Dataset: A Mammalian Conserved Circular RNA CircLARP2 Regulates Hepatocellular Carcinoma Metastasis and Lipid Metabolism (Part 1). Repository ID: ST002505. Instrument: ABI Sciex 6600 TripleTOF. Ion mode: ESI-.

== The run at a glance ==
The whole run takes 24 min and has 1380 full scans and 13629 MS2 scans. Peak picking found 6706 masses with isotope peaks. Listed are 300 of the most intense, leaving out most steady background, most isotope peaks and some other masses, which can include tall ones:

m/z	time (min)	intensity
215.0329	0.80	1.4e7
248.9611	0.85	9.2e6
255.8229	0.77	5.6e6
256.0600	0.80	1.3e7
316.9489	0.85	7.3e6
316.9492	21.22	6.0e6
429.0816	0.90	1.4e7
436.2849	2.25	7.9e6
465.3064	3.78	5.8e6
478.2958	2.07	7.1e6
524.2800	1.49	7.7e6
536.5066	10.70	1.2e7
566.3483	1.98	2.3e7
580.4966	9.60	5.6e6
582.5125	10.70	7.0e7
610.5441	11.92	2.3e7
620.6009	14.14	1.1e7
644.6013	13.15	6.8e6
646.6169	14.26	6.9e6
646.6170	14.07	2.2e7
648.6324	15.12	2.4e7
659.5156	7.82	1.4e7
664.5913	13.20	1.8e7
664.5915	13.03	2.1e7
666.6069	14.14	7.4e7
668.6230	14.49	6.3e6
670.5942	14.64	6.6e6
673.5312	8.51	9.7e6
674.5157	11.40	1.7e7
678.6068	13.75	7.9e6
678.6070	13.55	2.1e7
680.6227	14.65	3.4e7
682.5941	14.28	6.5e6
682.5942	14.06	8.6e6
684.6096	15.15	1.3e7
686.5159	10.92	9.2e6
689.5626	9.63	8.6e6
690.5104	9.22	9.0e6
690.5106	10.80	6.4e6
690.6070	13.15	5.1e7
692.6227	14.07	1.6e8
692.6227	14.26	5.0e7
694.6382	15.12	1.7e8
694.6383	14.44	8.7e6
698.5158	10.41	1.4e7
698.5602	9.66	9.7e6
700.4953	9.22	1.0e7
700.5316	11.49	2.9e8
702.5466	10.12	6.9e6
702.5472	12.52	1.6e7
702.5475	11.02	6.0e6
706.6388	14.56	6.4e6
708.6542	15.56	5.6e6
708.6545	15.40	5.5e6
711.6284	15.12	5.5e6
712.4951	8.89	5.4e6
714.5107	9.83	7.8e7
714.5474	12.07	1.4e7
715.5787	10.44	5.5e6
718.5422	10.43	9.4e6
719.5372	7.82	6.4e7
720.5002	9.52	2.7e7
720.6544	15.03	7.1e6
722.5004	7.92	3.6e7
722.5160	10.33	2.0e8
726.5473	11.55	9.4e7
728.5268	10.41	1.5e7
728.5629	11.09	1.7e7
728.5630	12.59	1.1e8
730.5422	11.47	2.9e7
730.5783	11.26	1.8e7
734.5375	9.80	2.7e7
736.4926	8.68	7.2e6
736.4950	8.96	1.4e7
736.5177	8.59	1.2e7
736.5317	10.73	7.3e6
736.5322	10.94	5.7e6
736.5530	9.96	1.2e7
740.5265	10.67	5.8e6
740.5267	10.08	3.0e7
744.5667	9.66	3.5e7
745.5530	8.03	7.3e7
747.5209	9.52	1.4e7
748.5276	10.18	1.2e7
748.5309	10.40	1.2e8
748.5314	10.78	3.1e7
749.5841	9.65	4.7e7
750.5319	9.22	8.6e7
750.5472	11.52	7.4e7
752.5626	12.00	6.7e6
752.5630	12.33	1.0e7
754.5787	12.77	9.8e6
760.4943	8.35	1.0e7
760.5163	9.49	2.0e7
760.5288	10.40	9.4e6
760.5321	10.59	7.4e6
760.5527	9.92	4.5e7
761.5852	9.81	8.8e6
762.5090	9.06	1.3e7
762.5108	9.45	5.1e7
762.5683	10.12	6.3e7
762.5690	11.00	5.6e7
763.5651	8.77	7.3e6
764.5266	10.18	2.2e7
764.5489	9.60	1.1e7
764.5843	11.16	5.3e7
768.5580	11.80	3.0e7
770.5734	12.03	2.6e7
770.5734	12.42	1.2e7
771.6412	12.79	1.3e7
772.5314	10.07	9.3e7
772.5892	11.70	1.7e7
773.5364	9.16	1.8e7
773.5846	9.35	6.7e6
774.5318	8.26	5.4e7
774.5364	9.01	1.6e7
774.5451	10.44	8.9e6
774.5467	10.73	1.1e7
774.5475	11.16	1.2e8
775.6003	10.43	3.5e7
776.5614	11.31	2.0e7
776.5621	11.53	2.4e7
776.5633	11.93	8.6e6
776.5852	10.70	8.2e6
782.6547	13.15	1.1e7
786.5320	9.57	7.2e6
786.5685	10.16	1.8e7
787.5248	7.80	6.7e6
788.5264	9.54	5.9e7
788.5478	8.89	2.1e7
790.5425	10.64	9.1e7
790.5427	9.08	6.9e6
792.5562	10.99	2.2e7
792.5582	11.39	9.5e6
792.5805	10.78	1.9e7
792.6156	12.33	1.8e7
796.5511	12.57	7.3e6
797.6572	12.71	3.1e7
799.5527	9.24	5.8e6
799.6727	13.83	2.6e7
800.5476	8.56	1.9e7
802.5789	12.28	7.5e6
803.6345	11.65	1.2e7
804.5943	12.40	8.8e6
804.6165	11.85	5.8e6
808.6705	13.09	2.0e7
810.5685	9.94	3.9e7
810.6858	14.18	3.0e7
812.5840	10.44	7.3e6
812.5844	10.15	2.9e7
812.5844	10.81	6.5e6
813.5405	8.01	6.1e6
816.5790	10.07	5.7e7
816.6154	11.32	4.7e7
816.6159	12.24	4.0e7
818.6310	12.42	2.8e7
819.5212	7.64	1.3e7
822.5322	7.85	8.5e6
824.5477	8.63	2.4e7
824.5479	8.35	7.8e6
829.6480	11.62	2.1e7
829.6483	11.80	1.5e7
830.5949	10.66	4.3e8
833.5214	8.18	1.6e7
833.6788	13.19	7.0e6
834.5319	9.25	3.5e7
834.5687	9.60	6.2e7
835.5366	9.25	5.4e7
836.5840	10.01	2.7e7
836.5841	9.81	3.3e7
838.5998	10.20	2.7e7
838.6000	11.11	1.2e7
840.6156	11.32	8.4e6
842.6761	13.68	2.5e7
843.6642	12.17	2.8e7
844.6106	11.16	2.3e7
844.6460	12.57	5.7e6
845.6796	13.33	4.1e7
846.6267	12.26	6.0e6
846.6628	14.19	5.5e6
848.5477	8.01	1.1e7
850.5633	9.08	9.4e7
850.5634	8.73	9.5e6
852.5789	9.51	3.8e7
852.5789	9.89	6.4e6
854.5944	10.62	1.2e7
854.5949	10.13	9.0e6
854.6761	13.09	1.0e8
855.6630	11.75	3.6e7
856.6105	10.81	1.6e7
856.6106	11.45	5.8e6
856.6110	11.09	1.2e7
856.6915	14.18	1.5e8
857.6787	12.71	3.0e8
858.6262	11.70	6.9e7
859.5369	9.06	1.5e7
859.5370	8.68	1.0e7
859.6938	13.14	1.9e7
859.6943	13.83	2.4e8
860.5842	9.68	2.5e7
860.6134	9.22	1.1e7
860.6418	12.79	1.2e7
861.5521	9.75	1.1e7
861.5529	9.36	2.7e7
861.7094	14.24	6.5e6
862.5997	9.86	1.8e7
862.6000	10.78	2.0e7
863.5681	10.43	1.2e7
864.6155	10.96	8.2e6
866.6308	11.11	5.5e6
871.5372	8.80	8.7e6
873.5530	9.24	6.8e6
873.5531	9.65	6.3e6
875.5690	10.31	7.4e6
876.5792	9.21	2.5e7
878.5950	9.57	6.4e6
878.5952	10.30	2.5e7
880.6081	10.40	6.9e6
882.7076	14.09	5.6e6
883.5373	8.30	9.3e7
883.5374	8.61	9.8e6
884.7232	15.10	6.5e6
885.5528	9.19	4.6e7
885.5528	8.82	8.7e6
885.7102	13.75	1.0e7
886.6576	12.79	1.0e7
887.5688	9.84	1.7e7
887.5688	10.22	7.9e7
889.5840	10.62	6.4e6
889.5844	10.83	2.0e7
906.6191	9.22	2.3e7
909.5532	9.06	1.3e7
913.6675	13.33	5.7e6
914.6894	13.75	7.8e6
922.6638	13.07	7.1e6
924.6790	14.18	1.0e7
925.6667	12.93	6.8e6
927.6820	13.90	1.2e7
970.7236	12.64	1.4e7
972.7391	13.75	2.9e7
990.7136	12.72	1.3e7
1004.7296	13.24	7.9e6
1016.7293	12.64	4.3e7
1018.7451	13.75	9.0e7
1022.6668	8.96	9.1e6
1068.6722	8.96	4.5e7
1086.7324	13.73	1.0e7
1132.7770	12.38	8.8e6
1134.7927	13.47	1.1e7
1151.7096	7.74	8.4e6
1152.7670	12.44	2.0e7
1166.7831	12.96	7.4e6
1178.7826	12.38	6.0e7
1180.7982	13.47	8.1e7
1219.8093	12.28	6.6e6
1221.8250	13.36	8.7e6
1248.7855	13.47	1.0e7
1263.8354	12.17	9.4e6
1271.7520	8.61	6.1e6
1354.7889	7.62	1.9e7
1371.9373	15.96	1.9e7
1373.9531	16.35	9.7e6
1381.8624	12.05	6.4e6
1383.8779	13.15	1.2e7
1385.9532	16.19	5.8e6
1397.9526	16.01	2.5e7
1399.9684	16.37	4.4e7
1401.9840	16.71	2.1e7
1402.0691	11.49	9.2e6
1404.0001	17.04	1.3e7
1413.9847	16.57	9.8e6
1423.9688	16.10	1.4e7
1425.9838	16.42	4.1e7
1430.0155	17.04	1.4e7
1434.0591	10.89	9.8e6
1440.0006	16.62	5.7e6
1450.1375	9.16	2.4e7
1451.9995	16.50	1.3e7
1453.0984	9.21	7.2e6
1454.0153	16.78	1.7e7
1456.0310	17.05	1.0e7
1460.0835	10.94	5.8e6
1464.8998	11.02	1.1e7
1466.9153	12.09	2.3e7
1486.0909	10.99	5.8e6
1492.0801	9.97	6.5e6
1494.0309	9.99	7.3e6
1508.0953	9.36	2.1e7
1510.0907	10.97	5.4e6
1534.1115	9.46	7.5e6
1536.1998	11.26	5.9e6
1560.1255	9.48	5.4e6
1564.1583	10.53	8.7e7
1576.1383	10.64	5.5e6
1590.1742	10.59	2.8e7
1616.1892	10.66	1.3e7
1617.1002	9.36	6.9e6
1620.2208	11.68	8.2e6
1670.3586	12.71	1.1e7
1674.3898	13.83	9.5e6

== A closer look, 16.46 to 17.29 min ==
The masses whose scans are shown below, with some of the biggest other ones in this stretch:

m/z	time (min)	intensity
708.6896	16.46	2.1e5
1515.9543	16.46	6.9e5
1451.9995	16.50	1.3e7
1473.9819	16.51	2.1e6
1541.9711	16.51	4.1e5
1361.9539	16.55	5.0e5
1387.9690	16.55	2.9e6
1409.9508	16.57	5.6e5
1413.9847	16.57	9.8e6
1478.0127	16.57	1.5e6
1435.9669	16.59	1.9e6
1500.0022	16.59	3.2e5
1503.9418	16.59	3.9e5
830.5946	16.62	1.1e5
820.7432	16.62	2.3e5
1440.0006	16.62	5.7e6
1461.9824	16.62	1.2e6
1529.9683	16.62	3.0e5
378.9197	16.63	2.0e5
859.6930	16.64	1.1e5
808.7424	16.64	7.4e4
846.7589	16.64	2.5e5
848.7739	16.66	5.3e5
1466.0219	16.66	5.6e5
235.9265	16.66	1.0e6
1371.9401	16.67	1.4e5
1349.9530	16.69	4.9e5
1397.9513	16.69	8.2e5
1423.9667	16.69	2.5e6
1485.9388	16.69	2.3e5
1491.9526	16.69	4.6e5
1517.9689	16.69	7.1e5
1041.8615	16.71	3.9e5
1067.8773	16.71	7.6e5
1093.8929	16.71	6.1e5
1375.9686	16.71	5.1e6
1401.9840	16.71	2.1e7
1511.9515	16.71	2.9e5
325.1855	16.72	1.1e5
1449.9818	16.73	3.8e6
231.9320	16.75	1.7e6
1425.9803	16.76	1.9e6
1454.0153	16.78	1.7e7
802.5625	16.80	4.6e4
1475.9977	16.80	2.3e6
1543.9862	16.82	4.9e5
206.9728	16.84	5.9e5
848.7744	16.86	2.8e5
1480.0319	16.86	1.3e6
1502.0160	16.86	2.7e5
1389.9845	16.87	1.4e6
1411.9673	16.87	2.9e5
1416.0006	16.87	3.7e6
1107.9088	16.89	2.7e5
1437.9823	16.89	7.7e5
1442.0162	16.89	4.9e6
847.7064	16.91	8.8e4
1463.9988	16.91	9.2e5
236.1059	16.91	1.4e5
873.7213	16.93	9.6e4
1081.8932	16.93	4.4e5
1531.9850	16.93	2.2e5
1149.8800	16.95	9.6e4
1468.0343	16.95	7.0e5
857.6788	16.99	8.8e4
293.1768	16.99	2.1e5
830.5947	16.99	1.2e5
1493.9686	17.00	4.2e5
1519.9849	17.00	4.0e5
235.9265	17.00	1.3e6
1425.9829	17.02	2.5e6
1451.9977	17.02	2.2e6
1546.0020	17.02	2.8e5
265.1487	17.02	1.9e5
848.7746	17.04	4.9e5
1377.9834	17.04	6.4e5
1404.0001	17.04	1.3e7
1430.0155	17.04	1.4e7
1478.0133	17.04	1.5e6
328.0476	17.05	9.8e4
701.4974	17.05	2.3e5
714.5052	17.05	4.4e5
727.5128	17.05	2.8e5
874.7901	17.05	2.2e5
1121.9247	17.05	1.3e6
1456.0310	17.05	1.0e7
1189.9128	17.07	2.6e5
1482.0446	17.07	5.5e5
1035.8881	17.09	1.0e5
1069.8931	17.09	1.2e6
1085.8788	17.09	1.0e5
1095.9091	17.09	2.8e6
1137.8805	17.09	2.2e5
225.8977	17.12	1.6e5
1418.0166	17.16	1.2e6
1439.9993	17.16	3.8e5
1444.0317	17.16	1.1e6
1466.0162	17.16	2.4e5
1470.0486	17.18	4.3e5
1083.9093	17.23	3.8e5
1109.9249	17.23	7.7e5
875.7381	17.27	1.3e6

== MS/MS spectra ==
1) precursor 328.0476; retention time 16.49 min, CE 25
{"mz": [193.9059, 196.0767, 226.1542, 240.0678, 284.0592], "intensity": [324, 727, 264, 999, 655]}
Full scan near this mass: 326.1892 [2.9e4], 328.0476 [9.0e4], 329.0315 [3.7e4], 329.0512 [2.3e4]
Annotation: Ion C16H10NO7-, likely [M-H]- of C16H11NO7; structure open. This scan alone may not settle the call.
Chance of each structure for C16H11NO7 [M-H]-: 5-[(4-carboxybenzoyl)amino]benzene-1,3-dicarboxylic acid, O=C(O)c1ccc(C(=O)Nc2cc(C(=O)O)cc(C(=O)O)c2)cc1 0.18; 5-[(2-carboxybenzoyl)amino]benzene-1,3-dicarboxylic acid, O=C(O)c1cc(NC(=O)c2ccccc2C(=O)O)cc(C(=O)O)c1 0.06; something else 0.76
Assigned peaks: m/z 196.0767 C13H10NO- (C3O6 lost); m/z 240.0678 C14H10NO3- (C2O4 lost)

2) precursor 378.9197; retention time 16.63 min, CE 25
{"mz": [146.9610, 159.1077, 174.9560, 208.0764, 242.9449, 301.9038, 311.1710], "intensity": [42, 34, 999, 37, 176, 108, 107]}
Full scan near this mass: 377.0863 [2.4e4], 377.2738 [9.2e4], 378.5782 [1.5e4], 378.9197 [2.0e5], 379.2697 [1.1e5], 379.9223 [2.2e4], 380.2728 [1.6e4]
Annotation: Reads as inorganic or metal-containing ion.

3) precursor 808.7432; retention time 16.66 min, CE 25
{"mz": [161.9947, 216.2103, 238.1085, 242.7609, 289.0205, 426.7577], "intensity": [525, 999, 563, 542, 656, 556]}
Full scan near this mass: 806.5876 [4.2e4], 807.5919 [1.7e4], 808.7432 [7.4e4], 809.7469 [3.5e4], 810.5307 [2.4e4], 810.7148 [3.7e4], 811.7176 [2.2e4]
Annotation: Tentative composition C50H98NO6-.

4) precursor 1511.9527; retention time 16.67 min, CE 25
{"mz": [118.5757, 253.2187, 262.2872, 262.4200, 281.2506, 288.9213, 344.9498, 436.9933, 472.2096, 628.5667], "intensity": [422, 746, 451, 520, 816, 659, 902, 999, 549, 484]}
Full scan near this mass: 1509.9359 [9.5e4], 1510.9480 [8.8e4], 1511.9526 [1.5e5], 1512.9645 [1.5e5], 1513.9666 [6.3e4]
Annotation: Tentative composition C79H140F3O19P2-. Another ion of the same compound would help confirm this.
Assigned peaks: m/z 253.2187 C16H29O2-; m/z 344.9498 C5H5F3O12P-

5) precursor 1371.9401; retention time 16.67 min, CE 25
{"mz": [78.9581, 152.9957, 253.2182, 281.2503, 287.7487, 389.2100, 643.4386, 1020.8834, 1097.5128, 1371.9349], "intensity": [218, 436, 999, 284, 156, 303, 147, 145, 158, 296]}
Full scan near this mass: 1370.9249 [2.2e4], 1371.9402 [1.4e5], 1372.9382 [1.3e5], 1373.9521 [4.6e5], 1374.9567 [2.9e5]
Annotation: Tentative composition C75H137O17P2-.
Assigned peaks: m/z 152.9957 C3H6O5P-; m/z 253.2182 C16H29O2-; m/z 281.2503 C18H33O2-; m/z 389.2100 C19H34O6P-; m/z 1371.9349 C75H137O17P2- (precursor)

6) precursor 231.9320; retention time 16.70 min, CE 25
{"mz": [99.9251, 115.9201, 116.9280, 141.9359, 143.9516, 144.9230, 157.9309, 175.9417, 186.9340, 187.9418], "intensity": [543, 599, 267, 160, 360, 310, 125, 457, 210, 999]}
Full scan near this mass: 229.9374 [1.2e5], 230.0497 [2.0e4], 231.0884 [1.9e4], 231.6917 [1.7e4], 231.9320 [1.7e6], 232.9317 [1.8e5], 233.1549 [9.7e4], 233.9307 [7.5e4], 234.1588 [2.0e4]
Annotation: Reads as inorganic or metal-containing ion.

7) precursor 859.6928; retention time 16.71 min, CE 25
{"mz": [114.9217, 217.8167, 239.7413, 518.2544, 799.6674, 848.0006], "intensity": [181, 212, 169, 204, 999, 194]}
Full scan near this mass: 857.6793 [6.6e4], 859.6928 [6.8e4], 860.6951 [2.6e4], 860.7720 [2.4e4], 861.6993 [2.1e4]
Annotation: Tentative composition C48H96N2O8P-. This scan alone may not settle the call.

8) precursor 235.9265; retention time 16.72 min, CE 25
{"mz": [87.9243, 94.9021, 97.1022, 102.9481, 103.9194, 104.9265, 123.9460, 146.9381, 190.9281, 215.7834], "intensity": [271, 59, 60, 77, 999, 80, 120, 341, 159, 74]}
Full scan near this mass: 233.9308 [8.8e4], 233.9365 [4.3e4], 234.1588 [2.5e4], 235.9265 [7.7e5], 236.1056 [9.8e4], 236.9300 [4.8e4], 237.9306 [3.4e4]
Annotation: Reads as inorganic or metal-containing ion.

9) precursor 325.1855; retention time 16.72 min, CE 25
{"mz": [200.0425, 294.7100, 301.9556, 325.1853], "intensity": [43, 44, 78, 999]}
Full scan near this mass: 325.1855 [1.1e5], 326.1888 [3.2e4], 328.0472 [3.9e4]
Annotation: Tentative composition C18H29O3S-.

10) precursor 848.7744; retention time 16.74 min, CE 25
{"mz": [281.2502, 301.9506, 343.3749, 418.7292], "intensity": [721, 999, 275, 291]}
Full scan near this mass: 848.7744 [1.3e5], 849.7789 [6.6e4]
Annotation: Tentative composition C53H102NO6-. Much of the strong signal is not assigned to this ion.

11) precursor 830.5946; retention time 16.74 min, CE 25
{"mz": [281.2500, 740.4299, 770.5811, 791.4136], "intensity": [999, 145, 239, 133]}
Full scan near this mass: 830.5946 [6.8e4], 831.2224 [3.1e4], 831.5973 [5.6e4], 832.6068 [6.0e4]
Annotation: Likely the lipid PC 36:2 (C44H84NO8P, [M+HCOO]-).
Assigned peaks: m/z 281.2500 C18H33O2-

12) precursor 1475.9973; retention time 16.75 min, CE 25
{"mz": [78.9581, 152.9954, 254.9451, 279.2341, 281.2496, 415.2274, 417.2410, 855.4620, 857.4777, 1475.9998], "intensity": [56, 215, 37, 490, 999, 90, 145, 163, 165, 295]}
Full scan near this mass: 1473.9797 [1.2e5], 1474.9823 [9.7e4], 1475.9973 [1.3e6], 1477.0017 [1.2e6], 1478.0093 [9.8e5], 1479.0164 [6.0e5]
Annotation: Tentative composition C83H145O17P2-.
Assigned peaks: m/z 152.9954 C3H6O5P-; m/z 279.2341 C18H31O2-; m/z 281.2496 C18H33O2-; m/z 415.2274 C21H36O6P-; m/z 1475.9998 C83H145O17P2- (precursor)

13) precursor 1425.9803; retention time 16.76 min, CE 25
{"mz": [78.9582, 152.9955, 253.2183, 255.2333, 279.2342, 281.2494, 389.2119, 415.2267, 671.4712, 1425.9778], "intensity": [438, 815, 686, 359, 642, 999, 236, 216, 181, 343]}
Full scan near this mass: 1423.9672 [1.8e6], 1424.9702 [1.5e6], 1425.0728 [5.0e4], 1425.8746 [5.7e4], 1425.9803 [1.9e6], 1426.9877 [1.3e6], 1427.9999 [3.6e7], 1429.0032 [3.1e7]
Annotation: Tentative composition C79H143O17P2-. Class: Glycerophospholipids.
Assigned peaks: m/z 152.9955 C3H6O5P-; m/z 253.2183 C16H29O2-; m/z 255.2333 C16H31O2-; m/z 279.2342 C18H31O2-; m/z 281.2494 C18H33O2-; m/z 389.2119 C19H34O6P-; m/z 415.2267 C21H36O6P-; m/z 1425.9778 C79H143O17P2- (precursor)

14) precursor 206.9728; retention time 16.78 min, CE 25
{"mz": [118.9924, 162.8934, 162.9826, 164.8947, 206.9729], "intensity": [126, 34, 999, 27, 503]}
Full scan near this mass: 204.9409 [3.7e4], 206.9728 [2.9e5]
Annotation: Reads as inorganic or metal-containing ion.

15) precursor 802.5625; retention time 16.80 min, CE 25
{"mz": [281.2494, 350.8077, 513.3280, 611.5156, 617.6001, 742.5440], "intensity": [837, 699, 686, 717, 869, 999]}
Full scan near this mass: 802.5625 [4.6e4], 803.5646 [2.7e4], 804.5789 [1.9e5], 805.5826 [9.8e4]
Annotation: Tentatively the lipid PE 36:2 (C41H78NO8P, [M+CH3COO]-).
Assigned peaks: m/z 281.2494 C18H33O2-; m/z 742.5440 C41H77NO8P- (C2H4O2 lost)

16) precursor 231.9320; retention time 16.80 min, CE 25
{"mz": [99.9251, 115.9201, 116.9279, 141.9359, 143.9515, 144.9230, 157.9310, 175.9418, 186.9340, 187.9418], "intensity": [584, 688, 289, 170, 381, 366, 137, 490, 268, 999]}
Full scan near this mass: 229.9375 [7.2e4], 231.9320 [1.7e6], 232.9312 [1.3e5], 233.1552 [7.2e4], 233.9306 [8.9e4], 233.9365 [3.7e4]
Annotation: Reads as inorganic or metal-containing ion.

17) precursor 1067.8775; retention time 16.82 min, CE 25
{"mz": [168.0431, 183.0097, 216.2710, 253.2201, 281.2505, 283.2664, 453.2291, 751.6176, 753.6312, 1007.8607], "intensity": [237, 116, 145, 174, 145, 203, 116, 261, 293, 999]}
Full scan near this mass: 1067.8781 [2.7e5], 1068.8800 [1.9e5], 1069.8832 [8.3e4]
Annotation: Tentative composition C62H120N2O9P-.

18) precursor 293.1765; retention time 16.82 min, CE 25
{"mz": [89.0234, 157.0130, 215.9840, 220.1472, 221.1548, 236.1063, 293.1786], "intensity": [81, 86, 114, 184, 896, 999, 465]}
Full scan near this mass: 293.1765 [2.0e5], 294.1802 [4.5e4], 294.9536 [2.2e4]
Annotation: Ion C17H25O4-, likely [M-H]- of C17H26O4; structure open.
Chance of each structure for C17H26O4 [M-H]-: CC(C)(C)C1=CC(O)(CCC(=O)O)C=C(C(C)(C)C)C1=O 0.18; CCOC(=O)C1=CC(O)(C(C)(C)C)C(=O)C(C(C)(C)C)=C1 0.04; (3,5-ditert-butyl-4-hydroxyphenyl) 3-hydroxypropanoate, CC(C)(C)c1cc(OC(=O)CCO)cc(C(C)(C)C)c1O 0.04; something else 0.74
Assigned peaks: m/z 220.1472 C14H20O2-•; m/z 221.1548 C14H21O2- (C3H4O2 lost); m/z 236.1063 C13H16O4-•; m/z 293.1786 C17H25O4- (precursor)

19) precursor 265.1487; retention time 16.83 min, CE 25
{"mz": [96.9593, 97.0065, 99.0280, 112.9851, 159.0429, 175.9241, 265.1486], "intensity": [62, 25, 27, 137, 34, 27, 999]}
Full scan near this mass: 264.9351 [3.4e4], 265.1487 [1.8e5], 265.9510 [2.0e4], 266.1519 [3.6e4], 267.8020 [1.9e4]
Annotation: Tentative composition C12H25O4S-. This scan alone may not settle the call.

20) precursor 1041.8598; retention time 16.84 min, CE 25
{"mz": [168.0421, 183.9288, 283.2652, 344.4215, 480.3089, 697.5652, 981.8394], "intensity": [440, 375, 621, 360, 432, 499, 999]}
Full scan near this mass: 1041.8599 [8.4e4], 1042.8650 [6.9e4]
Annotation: Tentative composition C60H118N2O9P-.

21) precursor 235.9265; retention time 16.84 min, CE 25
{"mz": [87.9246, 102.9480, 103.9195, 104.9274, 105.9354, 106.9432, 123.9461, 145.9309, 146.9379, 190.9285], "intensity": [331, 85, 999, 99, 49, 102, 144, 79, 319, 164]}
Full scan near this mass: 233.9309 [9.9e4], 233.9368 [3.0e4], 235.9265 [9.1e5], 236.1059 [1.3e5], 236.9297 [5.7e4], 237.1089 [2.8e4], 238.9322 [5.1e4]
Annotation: Reads as inorganic or metal-containing ion.

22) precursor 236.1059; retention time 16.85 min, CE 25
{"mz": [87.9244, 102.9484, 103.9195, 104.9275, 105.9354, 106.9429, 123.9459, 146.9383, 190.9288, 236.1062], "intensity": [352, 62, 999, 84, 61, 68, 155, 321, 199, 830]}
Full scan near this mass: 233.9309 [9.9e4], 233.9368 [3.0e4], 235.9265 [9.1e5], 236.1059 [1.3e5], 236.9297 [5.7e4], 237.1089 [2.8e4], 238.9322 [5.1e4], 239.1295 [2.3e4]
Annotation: Reads as inorganic or metal-containing ion. The spectrum may be mixed.

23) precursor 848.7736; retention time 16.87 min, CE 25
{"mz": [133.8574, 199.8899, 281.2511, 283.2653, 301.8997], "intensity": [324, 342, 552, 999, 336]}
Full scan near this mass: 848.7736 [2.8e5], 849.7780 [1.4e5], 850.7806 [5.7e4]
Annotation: Tentative composition C53H102NO6-.

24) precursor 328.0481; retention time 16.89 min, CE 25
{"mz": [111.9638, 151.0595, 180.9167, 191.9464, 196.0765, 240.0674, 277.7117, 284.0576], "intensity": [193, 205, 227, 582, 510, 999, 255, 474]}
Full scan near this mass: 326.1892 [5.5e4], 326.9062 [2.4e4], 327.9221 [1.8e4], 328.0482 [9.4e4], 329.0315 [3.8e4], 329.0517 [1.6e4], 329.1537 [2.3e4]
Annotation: Ion C16H10NO7-, likely [M-H]- of C16H11NO7; structure open. This scan alone may not settle the call.
Assigned peaks: m/z 196.0765 C13H10NO- (C3O6 lost); m/z 240.0674 C14H10NO3- (C2O4 lost); m/z 284.0576 C15H10NO5- (CO2 lost)

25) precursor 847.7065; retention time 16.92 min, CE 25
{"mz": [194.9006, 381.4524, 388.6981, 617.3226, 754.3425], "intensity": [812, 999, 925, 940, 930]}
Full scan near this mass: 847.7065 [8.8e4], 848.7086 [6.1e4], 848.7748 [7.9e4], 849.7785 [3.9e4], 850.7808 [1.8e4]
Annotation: Tentative composition C52H95O8-. Much of the strong signal is not assigned to this ion.

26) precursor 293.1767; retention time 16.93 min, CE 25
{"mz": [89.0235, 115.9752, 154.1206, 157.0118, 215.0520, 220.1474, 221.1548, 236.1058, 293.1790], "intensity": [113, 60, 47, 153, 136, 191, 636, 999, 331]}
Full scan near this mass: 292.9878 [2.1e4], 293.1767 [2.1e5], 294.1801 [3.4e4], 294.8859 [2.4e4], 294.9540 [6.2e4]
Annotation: Ion C17H25O4-, likely [M-H]- of C17H26O4; structure open.
Assigned peaks: m/z 220.1474 C14H20O2-•; m/z 221.1548 C14H21O2- (C3H4O2 lost); m/z 236.1058 C13H16O4-•; m/z 293.1790 C17H25O4- (precursor)

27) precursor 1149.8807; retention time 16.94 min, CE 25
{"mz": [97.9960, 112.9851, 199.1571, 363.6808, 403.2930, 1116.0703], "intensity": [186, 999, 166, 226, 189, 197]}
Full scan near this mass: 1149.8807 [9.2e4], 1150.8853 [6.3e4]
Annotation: Tentative composition C64H123N2NaO11P-. Another ion of the same compound would help confirm this.
Assigned peaks: m/z 112.9851 C2H2NaO4-

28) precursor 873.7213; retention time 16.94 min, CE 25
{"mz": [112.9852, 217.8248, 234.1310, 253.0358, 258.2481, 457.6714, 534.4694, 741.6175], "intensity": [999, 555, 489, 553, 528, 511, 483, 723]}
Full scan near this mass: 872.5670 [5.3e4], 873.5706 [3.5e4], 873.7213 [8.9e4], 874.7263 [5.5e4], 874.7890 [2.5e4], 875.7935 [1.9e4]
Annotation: Tentative composition C54H97O8-. Much of the strong signal is not assigned to this ion.

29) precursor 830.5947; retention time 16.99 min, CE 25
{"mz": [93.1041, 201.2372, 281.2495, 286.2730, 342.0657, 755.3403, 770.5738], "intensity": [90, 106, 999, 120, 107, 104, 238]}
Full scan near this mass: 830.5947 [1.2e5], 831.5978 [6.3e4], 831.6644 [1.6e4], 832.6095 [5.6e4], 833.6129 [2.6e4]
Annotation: Lipid: PC 18:1_18:1 (C44H84NO8P, [M+HCOO]-).
Assigned peaks: m/z 281.2495 C18H33O2-; m/z 770.5738 C43H81NO8P- (C2H4O2 lost)

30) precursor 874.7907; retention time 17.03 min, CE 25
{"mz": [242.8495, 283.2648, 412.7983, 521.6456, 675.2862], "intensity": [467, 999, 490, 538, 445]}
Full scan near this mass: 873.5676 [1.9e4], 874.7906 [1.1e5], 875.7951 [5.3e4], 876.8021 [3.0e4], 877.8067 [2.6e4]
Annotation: Tentative composition C55H104NO6-.

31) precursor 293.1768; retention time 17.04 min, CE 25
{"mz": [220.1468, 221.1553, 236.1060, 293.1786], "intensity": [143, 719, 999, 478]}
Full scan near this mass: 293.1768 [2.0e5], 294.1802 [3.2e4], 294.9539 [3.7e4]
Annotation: Ion C17H25O4-, likely [M-H]- of C17H26O4; structure open.
Chance of each structure for C17H26O4 [M-H]-: CC(C)(C)C1=CC(O)(CCC(=O)O)C=C(C(C)(C)C)C1=O 0.19; CCOC(=O)C1=CC(O)(C(C)(C)C)C(=O)C(C(C)(C)C)=C1 0.04; (3,5-ditert-butyl-4-hydroxyphenyl) 3-hydroxypropanoate, CC(C)(C)c1cc(OC(=O)CCO)cc(C(C)(C)C)c1O 0.04; something else 0.73
Assigned peaks: m/z 220.1468 C14H20O2-•; m/z 221.1553 C14H21O2- (C3H4O2 lost); m/z 236.1060 C13H16O4-•; m/z 293.1786 C17H25O4- (precursor)

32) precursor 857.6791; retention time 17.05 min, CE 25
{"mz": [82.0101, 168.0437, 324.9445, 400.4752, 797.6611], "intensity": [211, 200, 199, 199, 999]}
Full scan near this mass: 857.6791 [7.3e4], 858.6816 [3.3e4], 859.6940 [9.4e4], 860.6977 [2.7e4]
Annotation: [M+HCOO]- of SM 42:2;O2, C47H93N2O6P (rule-based lipid annotation).
Assigned peaks: m/z 168.0437 C4H11NO4P-

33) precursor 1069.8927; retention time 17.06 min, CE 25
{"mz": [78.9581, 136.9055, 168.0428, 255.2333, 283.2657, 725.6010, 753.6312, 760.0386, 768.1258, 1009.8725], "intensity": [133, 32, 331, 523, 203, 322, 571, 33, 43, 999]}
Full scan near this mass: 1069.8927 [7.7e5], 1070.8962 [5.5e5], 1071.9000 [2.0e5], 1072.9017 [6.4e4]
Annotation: Tentative composition C62H122N2O9P-.
Chance of each structure for C61H122N2O7P [M+HCOO]-: CCCCCCCCCCCCCC=CC(OC(=O)CCCCCCCCCCCCCCC)C(COP(=O)(O)OCC[N+](C)(C)C)NC(=O)CCCCCCCCCCCCCCCCCCCCC 0.07; CCCCCCCCCCCC=CC(OC(=O)CCCCCCCCCCCCCCC)C(COP(=O)(O)OCC[N+](C)(C)C)NC(=O)CCCCCCCCCCCCCCCCCCCCCCC 0.05; something else 0.88
Assigned peaks: m/z 168.0428 C4H11NO4P-; m/z 255.2333 C16H31O2-; m/z 283.2657 C18H35O2-; m/z 725.6010 C42H82N2O5P-; m/z 753.6312 C44H86N2O5P-; m/z 1009.8725 C60H118N2O7P- (C2H4O2 lost)

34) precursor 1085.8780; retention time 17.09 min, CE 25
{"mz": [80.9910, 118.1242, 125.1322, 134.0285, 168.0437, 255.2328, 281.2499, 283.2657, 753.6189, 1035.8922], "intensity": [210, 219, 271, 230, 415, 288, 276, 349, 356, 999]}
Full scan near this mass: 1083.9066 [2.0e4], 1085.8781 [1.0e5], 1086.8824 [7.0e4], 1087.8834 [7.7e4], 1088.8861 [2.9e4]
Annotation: Tentative composition C70H117O8-.

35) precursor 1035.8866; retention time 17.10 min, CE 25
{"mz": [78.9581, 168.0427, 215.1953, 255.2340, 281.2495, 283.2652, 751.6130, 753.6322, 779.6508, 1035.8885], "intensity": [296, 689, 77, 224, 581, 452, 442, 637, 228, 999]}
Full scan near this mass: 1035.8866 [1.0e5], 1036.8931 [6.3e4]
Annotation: Tentative composition C62H120N2O7P-. Another ion of the same compound would help confirm this.
Assigned peaks: m/z 168.0427 C4H11NO4P-; m/z 255.2340 C16H31O2-; m/z 281.2495 C18H33O2-; m/z 283.2652 C18H35O2-; m/z 751.6130 C44H84N2O5P-; m/z 753.6322 C44H86N2O5P-; m/z 1035.8885 C62H120N2O7P- (precursor)

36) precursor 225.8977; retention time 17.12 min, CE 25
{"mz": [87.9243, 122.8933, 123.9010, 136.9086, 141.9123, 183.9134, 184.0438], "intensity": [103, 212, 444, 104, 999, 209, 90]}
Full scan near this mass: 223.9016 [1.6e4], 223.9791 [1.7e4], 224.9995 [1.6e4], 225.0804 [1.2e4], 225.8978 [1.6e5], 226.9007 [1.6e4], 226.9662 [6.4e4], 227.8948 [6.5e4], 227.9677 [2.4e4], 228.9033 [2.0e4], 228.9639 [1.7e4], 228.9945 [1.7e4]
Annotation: Reads as inorganic or metal-containing ion.

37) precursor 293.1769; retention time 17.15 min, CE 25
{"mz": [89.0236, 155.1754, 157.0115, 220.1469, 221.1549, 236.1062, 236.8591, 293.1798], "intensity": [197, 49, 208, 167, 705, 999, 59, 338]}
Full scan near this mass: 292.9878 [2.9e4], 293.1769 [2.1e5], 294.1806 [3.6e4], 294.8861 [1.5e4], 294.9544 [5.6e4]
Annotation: Ion C17H25O4-, likely [M-H]- of C17H26O4; structure open.
Assigned peaks: m/z 220.1469 C14H20O2-•; m/z 221.1549 C14H21O2- (C3H4O2 lost); m/z 236.1062 C13H16O4-•; m/z 293.1798 C17H25O4- (precursor)

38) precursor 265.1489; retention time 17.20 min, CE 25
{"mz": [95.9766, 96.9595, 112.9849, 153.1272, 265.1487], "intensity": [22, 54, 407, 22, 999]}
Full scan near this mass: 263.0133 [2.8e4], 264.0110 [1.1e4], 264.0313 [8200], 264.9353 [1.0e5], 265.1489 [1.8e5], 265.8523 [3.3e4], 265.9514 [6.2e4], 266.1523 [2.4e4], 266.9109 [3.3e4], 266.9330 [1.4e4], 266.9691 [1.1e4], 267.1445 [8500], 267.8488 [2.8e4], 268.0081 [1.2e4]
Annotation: Tentative composition C12H25O4S-.

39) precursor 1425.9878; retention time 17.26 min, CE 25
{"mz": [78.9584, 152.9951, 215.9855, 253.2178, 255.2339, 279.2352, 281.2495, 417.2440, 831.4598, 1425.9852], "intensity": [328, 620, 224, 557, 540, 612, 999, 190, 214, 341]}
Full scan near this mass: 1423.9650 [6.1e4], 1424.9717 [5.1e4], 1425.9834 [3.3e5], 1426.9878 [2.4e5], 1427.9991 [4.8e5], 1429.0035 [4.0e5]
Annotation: Tentative composition C79H143O17P2-. Class: Glycerophospholipids.
Assigned peaks: m/z 78.9584 O3P-; m/z 253.2178 C16H29O2-; m/z 255.2339 C16H31O2-; m/z 281.2495 C18H33O2-; m/z 417.2440 C28H33O3-; m/z 1425.9852 C79H143O17P2- (precursor)

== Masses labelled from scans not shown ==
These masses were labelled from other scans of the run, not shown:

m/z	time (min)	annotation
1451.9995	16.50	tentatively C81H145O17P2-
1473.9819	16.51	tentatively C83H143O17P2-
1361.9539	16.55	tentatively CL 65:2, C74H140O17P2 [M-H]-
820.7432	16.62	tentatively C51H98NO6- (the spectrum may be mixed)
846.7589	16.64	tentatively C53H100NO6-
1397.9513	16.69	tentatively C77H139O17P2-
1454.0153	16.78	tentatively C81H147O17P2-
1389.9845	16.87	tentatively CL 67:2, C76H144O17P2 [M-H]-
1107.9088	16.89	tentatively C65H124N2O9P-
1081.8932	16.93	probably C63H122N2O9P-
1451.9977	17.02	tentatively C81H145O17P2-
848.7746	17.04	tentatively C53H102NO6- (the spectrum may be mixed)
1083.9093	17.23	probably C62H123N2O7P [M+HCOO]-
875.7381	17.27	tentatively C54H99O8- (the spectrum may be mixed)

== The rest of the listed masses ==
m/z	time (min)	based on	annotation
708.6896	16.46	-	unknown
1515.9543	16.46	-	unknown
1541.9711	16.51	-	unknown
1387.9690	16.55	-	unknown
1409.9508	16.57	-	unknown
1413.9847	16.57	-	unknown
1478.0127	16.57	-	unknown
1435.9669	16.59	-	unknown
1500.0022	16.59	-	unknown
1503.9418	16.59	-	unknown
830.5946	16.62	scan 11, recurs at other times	likely PC 36:2, C44H84NO8P [M+HCOO]- (perhaps background, or a peak's tail)
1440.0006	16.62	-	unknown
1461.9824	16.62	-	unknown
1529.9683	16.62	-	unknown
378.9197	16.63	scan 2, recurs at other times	probably an inorganic or metal-containing ion (perhaps background, or a peak's tail)
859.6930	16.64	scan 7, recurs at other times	tentatively C48H96N2O8P- (perhaps background, or a peak's tail)
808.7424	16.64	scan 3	tentatively C50H98NO6-
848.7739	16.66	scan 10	tentatively C53H102NO6- (the spectrum may be mixed)
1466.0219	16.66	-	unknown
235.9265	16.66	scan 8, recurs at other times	probably an inorganic or metal-containing ion (perhaps background, or a peak's tail)
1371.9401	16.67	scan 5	tentatively C75H137O17P2-
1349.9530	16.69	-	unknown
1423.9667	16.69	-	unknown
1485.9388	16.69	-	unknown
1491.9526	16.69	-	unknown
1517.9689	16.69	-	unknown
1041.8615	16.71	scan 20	tentatively C60H118N2O9P-
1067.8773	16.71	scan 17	tentatively C62H120N2O9P-
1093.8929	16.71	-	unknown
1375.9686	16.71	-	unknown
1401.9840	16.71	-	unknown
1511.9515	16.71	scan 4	tentatively C79H140F3O19P2-
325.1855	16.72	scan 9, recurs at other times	tentatively C18H29O3S- (perhaps background, or a peak's tail)
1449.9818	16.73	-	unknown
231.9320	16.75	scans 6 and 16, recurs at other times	probably an inorganic or metal-containing ion (perhaps background, or a peak's tail)
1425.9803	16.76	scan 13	tentatively C79H143O17P2-
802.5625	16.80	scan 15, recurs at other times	tentatively PE 36:2, C41H78NO8P [M+CH3COO]- (perhaps background, or a peak's tail)
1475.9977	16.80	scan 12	tentatively C83H145O17P2-
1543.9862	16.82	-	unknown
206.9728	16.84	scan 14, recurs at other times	probably an inorganic or metal-containing ion (perhaps background, or a peak's tail)
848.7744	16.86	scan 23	tentatively C53H102NO6-
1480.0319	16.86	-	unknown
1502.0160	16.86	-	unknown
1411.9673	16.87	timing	probably [M+Na-2H]- of the molecule that gives 1389.9845 (tentatively CL 67:2)
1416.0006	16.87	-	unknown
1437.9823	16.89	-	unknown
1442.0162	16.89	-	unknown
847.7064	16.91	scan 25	tentatively C52H95O8- (the spectrum may be mixed)
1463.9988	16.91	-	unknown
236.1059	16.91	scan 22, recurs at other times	probably an inorganic or metal-containing ion (perhaps background, or a peak's tail)
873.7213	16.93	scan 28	tentatively C54H97O8- (the spectrum may be mixed)
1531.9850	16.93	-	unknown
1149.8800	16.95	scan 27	tentatively C64H123N2NaO11P-
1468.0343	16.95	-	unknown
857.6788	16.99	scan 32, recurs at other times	SM 42:2;O2, C47H93N2O6P [M+HCOO]- (perhaps background, or a peak's tail)
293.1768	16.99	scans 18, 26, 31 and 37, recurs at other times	probably C17H26O4 [M-H]- (perhaps background, or a peak's tail)
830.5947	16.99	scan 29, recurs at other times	PC 18:1_18:1, C44H84NO8P [M+HCOO]- (perhaps background, or a peak's tail)
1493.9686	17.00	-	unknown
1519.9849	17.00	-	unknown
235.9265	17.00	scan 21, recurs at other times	probably an inorganic or metal-containing ion (perhaps background, or a peak's tail)
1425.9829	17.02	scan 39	tentatively C79H143O17P2-
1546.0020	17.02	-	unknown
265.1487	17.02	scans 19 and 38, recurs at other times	tentatively C12H25O4S- (perhaps background, or a peak's tail)
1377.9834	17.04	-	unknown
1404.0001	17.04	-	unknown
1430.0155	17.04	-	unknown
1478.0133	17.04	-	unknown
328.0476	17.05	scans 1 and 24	probably C16H11NO7 [M-H]-
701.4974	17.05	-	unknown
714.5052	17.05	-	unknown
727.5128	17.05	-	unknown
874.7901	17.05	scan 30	tentatively C55H104NO6-
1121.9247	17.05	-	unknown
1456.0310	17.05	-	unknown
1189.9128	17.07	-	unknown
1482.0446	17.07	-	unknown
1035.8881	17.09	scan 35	tentatively C62H120N2O7P-
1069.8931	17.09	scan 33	tentatively C62H122N2O9P-
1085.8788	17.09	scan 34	tentatively C70H117O8-
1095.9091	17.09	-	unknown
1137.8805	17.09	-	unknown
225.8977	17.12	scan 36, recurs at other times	probably an inorganic or metal-containing ion (perhaps background, or a peak's tail)
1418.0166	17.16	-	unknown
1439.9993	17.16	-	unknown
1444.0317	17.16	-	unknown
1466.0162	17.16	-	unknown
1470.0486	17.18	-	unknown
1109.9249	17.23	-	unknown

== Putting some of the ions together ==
- At 16.87 min, 2 masses probably come from one molecule, tentatively CL 67:2 (C76H144O17P2): 1389.9845 [M-H]- and 1411.9673 [M+Na-2H]-.